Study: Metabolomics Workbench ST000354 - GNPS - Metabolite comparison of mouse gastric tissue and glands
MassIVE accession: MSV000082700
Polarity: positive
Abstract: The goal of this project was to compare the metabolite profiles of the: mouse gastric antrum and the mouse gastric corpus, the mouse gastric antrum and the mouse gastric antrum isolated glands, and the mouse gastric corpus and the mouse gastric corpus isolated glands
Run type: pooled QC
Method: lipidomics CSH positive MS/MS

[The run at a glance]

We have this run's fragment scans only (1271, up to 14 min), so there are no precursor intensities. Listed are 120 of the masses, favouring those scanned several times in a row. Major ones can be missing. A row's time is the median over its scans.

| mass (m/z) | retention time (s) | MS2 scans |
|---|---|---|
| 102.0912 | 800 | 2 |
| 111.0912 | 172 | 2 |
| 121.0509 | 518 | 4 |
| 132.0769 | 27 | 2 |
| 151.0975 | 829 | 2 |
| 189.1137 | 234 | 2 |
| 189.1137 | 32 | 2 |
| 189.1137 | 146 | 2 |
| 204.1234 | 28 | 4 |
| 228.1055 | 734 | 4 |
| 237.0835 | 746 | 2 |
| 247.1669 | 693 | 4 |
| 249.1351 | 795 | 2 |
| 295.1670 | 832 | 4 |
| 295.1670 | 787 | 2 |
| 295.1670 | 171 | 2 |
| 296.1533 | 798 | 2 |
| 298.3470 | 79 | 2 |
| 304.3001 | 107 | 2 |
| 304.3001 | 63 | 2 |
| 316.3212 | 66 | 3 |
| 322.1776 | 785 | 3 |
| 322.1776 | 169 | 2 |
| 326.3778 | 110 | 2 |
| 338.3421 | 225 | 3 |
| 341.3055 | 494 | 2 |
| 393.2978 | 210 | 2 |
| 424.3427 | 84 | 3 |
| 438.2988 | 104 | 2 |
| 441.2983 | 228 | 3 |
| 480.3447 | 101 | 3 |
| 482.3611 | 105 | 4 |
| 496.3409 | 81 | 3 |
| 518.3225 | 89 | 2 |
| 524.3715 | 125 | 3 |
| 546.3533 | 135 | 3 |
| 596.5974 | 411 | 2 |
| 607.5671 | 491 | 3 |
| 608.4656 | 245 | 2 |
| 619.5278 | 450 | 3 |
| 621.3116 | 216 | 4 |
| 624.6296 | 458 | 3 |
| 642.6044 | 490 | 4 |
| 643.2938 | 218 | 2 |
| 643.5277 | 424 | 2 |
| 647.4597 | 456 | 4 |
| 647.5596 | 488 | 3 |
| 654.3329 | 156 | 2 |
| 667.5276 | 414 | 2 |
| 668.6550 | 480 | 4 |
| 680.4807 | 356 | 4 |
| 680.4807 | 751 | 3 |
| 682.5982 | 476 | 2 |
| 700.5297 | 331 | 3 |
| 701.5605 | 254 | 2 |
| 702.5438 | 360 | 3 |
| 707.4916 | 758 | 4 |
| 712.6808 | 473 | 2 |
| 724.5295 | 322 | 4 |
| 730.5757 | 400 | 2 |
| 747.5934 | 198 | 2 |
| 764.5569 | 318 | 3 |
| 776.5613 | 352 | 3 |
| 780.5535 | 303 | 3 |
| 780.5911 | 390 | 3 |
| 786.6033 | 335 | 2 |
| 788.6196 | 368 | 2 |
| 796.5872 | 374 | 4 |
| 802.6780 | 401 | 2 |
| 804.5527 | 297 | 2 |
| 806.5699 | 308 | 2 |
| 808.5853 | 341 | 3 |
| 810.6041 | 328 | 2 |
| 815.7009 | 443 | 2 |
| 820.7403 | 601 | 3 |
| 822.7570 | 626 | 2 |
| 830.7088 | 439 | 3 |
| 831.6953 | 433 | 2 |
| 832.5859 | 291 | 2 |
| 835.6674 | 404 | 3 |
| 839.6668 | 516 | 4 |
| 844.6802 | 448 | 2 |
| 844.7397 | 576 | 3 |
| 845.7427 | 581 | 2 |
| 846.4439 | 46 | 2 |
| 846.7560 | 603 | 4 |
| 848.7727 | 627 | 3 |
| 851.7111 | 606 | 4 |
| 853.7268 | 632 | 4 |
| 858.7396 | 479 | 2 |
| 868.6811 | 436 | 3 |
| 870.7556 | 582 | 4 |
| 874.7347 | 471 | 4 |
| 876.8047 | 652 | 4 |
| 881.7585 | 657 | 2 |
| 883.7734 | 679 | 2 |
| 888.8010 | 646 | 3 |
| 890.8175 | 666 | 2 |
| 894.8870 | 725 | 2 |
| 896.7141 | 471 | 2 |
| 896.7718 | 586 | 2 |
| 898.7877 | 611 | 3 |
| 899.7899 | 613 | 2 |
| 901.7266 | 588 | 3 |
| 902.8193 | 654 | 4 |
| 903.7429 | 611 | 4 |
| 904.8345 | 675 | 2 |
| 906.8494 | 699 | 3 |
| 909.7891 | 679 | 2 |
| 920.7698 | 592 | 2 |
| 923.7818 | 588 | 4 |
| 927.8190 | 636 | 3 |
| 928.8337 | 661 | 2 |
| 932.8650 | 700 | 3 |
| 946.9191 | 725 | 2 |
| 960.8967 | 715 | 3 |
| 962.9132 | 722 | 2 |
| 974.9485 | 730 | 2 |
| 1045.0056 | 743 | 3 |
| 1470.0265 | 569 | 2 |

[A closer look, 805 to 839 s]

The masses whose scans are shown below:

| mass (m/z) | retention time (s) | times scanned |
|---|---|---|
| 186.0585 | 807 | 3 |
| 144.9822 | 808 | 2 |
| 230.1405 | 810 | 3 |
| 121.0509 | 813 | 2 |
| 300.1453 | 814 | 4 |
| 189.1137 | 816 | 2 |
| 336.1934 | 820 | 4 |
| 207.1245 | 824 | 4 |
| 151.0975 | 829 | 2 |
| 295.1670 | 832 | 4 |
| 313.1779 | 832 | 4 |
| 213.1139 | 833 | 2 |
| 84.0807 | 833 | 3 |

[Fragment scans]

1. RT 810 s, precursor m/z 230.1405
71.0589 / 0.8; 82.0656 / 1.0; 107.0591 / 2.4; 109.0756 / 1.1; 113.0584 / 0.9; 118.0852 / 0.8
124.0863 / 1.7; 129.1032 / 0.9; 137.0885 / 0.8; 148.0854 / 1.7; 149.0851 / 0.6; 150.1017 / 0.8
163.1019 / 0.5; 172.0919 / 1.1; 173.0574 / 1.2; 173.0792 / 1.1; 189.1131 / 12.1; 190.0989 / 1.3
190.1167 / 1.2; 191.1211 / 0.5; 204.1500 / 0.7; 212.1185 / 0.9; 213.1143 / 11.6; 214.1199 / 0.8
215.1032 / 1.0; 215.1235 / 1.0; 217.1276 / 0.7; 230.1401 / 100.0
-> Ion formula probably C12H16N5+.

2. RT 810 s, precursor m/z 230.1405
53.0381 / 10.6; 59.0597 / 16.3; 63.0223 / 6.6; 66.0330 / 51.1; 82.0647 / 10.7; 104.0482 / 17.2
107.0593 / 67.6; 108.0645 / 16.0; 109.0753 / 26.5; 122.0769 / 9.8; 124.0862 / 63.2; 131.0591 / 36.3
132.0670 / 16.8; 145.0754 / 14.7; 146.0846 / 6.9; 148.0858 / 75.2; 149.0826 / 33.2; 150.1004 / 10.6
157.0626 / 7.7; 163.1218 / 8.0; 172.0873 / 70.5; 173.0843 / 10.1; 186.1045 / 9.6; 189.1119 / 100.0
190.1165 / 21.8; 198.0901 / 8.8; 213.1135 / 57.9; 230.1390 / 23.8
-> Composition C12H16N5+; not identified further.
Peak assignments: 53.0381 = C4H5+; 59.0597 = C2H7N2+; 63.0223 = C5H3+; 66.0330 = C4H4N+; 82.0647 = C5H8N+; 107.0593 = C6H7N2+; 109.0753 = C6H9N2+; 124.0862 = C6H10N3+; 131.0591 = C8H7N2+; 132.0670 = C8H8N2+•; 145.0754 = C9H9N2+; 148.0858 = C8H10N3+; 149.0826 = C7H9N4+; 163.1218 = C10H15N2+; 172.0873 = C10H10N3+; 213.1135 = C12H13N4+; 230.1390 = precursor

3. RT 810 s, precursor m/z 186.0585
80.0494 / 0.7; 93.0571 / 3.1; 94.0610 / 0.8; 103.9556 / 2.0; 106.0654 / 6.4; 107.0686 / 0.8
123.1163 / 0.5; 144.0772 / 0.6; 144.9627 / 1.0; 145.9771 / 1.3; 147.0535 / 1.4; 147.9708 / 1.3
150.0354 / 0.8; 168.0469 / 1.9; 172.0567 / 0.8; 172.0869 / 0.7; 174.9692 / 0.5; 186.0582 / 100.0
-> C8H12NO2S+; most likely C8H11NO2S as [M+H]+. No structure assigned. Class: Pyridines and derivatives. A better scan would help confirm this.
Peak assignments: 80.0494 = C5H6N+; 93.0571 = C6H7N+•; 106.0654 = C7H8N+; 168.0469 = C8H10NOS+; 186.0582 = precursor

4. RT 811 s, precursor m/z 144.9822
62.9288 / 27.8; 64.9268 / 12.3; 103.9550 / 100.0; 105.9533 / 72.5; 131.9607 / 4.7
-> Reads as inorganic or metal-containing ion.

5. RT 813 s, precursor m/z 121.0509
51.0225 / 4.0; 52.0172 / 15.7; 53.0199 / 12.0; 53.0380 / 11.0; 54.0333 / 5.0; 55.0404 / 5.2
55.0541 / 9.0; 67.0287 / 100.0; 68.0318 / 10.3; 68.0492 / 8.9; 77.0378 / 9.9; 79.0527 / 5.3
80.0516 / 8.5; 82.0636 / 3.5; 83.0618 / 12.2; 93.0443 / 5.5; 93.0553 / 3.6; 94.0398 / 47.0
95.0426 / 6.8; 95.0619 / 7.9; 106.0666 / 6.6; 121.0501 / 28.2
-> C5H5N4+; most likely C5H4N4 as [M+H]+. No structure assigned. A better scan would help confirm this.
Peak assignments: 52.0172 = C3H2N+; 54.0333 = C3H4N+; 67.0287 = C3H3N2+; 94.0398 = C4H4N3+; 121.0501 = precursor
Structure candidates for C5H4N4 [M+H]+, most likely first: Purine, c1ncc2nc[nH]c2n1 (27%); 3aH-pyrazolo[4,3-d]pyrimidine, C1=NC=NC2C=NN=C12 (3%); other (70%)

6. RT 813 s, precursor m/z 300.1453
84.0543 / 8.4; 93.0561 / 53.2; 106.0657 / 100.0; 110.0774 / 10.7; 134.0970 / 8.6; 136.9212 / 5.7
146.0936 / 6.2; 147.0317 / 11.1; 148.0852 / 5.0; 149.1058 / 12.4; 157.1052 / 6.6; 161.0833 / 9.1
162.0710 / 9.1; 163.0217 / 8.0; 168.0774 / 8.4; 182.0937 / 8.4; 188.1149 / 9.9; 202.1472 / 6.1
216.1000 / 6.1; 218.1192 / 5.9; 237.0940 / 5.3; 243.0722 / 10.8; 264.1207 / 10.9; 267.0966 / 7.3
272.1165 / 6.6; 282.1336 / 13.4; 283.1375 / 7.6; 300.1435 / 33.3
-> Ion formula probably C14H22NO6+. The call may need more than this one scan.
Peak assignments: 106.0657 = C7H8N+; 134.0970 = C9H12N+; 147.0317 = C8H5NO2+•; 282.1336 = C14H20NO5+; 300.1435 = precursor

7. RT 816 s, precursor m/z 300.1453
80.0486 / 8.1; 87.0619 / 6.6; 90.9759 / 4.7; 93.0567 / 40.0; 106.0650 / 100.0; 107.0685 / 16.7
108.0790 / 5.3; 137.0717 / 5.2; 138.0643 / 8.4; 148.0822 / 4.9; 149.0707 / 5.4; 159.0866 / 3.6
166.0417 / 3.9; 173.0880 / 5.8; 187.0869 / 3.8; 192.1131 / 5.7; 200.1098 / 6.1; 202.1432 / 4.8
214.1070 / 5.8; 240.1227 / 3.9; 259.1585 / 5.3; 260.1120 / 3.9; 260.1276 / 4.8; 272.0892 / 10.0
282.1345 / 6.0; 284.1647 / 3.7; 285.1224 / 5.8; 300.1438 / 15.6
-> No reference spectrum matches. Formula candidates: C14H22NO6+, score 0.47. By mass alone: 106.0650 C7H8N+.

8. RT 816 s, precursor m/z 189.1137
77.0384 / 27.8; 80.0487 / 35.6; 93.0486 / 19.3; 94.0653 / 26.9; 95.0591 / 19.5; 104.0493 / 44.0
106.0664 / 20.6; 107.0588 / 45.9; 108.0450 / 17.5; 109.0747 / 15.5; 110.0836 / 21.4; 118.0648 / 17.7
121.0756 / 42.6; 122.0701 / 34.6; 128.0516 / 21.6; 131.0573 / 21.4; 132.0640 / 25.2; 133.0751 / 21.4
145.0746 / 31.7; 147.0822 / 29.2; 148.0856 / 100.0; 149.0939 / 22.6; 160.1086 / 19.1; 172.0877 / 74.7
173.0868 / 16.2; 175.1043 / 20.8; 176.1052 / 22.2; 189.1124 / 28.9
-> Ion formula probably C10H13N4+. A better scan would help confirm this.

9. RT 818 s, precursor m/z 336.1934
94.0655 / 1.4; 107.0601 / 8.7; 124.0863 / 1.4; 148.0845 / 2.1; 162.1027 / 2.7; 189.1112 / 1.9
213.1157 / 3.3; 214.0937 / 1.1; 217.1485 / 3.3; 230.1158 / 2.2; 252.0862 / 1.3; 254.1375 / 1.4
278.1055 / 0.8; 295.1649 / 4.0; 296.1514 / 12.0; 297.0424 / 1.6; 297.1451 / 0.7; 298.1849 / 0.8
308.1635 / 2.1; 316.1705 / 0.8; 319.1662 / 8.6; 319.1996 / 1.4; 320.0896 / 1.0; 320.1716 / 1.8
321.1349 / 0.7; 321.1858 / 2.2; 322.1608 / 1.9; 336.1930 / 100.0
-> Ion formula probably C18H22N7+. A better scan would help confirm this.

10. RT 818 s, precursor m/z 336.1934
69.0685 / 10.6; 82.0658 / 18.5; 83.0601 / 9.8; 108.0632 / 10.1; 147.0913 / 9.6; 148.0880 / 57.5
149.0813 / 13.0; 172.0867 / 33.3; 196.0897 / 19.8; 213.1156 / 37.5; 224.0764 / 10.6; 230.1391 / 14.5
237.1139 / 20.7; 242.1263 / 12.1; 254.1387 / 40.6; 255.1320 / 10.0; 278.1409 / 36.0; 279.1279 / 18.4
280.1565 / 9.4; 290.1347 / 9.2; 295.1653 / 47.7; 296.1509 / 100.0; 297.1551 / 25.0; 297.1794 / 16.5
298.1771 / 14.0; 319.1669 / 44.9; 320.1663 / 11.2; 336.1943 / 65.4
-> Ion formula probably C18H22N7+. A better scan would help confirm this.

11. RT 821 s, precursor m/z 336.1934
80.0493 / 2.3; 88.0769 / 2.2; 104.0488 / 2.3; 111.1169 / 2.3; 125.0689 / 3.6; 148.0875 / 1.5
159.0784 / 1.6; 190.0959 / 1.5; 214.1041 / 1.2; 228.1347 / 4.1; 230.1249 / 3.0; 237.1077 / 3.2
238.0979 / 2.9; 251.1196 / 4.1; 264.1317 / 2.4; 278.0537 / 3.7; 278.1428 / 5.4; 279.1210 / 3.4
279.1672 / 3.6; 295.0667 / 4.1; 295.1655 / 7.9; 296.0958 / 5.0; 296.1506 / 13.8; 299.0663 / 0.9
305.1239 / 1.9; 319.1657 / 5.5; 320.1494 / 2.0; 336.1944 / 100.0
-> Ion formula probably C18H22N7+. A better scan would help confirm this.

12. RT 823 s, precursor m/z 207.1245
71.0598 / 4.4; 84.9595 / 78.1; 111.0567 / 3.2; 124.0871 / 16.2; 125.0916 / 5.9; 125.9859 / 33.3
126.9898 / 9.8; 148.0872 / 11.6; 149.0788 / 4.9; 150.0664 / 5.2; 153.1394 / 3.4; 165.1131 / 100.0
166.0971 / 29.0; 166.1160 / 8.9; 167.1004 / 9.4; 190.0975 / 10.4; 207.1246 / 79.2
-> C10H15N4O+; most likely C10H14N4O as [M+H]+. No structure assigned.
Peak assignments: 71.0598 = C3H7N2+; 124.0871 = C6H10N3+; 148.0872 = C8H10N3+; 150.0664 = C7H8N3O+; 165.1131 = C8H13N4+; 166.0971 = C8H12N3O+; 190.0975 = C10H12N3O+; 207.1246 = precursor

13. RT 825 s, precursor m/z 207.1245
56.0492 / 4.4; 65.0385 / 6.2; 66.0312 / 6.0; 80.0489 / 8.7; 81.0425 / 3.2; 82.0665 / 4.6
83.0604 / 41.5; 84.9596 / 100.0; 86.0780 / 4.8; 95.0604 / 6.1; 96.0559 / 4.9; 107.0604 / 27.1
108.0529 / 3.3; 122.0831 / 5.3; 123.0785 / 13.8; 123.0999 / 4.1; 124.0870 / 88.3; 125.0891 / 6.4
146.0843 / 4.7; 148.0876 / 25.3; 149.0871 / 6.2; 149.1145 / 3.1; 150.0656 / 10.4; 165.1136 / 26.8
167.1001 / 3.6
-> Composition C10H15N4O+; not identified further.
Peak assignments: 56.0492 = C3H6N+; 65.0385 = C5H5+; 80.0489 = C5H6N+; 83.0604 = C4H7N2+; 95.0604 = C5H7N2+; 96.0559 = C4H6N3+; 107.0604 = C6H7N2+; 123.0785 = C6H9N3+•; 124.0870 = C6H10N3+; 150.0656 = C7H8N3O+; 165.1136 = C8H13N4+

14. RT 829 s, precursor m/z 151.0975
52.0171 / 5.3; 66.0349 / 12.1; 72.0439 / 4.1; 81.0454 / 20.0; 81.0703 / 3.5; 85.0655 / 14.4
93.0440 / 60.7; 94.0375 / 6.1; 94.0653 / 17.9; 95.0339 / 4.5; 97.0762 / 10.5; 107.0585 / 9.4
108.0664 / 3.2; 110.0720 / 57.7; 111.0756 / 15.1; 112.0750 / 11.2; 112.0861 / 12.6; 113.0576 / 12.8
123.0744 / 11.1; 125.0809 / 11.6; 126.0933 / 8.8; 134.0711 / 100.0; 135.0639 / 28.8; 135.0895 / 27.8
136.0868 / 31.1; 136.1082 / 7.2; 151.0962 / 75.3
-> Ion formula probably C7H11N4+.
Peak assignments: 81.0454 = C4H5N2+; 93.0440 = C5H5N2+; 94.0653 = C6H8N+; 97.0762 = C5H9N2+; 110.0720 = C5H8N3+; 112.0861 = C5H10N3+; 134.0711 = C7H8N3+; 151.0962 = precursor

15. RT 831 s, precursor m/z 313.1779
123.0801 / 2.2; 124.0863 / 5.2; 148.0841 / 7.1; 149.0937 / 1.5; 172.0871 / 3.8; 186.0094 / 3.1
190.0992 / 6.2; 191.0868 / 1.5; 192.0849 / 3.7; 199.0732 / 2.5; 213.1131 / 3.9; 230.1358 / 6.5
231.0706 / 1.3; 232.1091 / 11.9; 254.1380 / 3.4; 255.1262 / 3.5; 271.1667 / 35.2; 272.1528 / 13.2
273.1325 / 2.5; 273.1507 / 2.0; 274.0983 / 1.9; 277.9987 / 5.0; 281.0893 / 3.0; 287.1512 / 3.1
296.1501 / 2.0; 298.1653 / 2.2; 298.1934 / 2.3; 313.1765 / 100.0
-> Ion formula probably C16H21N6O+. This ion alone may not settle the call.

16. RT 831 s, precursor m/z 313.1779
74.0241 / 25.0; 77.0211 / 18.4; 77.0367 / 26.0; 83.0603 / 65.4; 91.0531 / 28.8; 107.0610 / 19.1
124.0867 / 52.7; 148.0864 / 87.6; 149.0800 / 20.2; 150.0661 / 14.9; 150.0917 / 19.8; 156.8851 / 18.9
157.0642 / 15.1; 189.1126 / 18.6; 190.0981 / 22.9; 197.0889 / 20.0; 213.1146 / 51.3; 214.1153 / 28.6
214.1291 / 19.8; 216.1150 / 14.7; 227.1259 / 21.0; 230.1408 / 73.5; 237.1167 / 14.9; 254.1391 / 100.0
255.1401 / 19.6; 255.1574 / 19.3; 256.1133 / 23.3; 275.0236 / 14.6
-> Ion formula probably C16H21N6O+. This ion alone may not settle the call.
Peak assignments: 83.0603 = C4H7N2+; 91.0531 = C7H7+; 107.0610 = C6H7N2+; 124.0867 = C6H10N3+; 148.0864 = C8H10N3+; 150.0661 = C7H8N3O+; 157.0642 = C11H9O+; 189.1126 = C10H13N4+; 230.1408 = C14H18N2O+•; 254.1391 = C14H16N5+

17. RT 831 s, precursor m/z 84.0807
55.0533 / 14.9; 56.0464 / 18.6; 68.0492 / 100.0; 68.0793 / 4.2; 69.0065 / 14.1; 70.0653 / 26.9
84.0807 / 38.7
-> Ion formula probably C5H10N+.
Peak assignments: 55.0533 = C4H7+; 68.0492 = C4H6N+; 70.0653 = C4H8N+; 84.0807 = precursor

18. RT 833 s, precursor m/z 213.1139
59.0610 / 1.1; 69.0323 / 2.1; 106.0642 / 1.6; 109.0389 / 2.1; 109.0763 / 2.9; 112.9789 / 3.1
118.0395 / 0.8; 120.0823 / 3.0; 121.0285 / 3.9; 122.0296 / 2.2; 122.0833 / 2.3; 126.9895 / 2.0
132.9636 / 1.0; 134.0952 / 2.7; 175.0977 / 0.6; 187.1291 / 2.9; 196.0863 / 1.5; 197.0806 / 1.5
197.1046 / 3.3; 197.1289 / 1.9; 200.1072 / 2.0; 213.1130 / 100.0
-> Ion formula probably C12H13N4+. Possibly formed in the source.

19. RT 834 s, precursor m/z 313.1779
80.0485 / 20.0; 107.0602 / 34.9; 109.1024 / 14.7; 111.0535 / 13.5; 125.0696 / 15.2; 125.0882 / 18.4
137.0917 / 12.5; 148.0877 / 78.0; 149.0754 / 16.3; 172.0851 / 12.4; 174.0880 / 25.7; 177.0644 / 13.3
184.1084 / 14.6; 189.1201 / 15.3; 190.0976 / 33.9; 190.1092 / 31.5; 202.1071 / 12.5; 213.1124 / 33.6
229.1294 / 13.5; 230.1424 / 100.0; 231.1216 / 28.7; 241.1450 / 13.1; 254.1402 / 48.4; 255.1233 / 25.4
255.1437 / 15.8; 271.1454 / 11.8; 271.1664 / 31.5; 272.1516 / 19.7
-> Ion formula probably C16H21N6O+. This ion alone may not settle the call.
Peak assignments: 80.0485 = C5H6N+; 107.0602 = C6H7N2+; 148.0877 = C10H12O+•; 177.0644 = C7H7N5O+•; 190.0976 = C10H12N3O+; 190.1092 = C9H12N5+; 213.1124 = C12H13N4+; 241.1450 = C14H17N4+; 254.1402 = C14H16N5+; 255.1233 = C14H15N4O+; 271.1664 = C14H19N6+

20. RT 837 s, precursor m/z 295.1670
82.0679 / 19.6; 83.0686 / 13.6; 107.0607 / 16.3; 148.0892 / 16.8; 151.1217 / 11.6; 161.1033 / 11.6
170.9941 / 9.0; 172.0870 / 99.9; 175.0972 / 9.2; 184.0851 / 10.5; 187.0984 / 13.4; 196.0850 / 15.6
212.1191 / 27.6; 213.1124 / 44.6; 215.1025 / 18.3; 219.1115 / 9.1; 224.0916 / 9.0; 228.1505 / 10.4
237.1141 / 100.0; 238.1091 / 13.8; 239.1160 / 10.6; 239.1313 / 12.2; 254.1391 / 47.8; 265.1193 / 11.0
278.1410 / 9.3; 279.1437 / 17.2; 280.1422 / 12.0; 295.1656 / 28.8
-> Ion formula probably C16H19N6+.

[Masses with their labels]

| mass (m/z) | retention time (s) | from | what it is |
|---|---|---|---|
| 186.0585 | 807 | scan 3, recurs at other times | probably C8H11NO2S [M+H]+ (perhaps background, or a peak's tail) |
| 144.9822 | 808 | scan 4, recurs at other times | probably an inorganic or metal-containing ion (perhaps background, or a peak's tail) |
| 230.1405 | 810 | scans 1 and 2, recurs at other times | tentatively C12H16N5+ (perhaps background, or a peak's tail) |
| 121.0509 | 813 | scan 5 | probably C5H4N4 [M+H]+ |
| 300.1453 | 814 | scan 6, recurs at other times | tentatively C14H22NO6+ (perhaps background, or a peak's tail) |
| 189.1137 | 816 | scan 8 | tentatively C10H13N4+ |
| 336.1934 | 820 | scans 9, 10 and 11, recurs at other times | tentatively C18H22N7+ (perhaps background, or a peak's tail) |
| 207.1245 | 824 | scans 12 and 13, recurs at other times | probably C10H14N4O [M+H]+ (perhaps background, or a peak's tail) |
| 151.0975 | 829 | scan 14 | tentatively C7H11N4+ |
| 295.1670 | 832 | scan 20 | tentatively C16H19N6+ |
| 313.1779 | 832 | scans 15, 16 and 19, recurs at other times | tentatively C16H21N6O+ (perhaps background, or a peak's tail) |
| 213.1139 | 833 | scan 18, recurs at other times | tentatively C12H13N4+ (perhaps background, or a peak's tail) |
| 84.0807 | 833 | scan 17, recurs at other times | tentatively C5H10N+ (perhaps background, or a peak's tail) |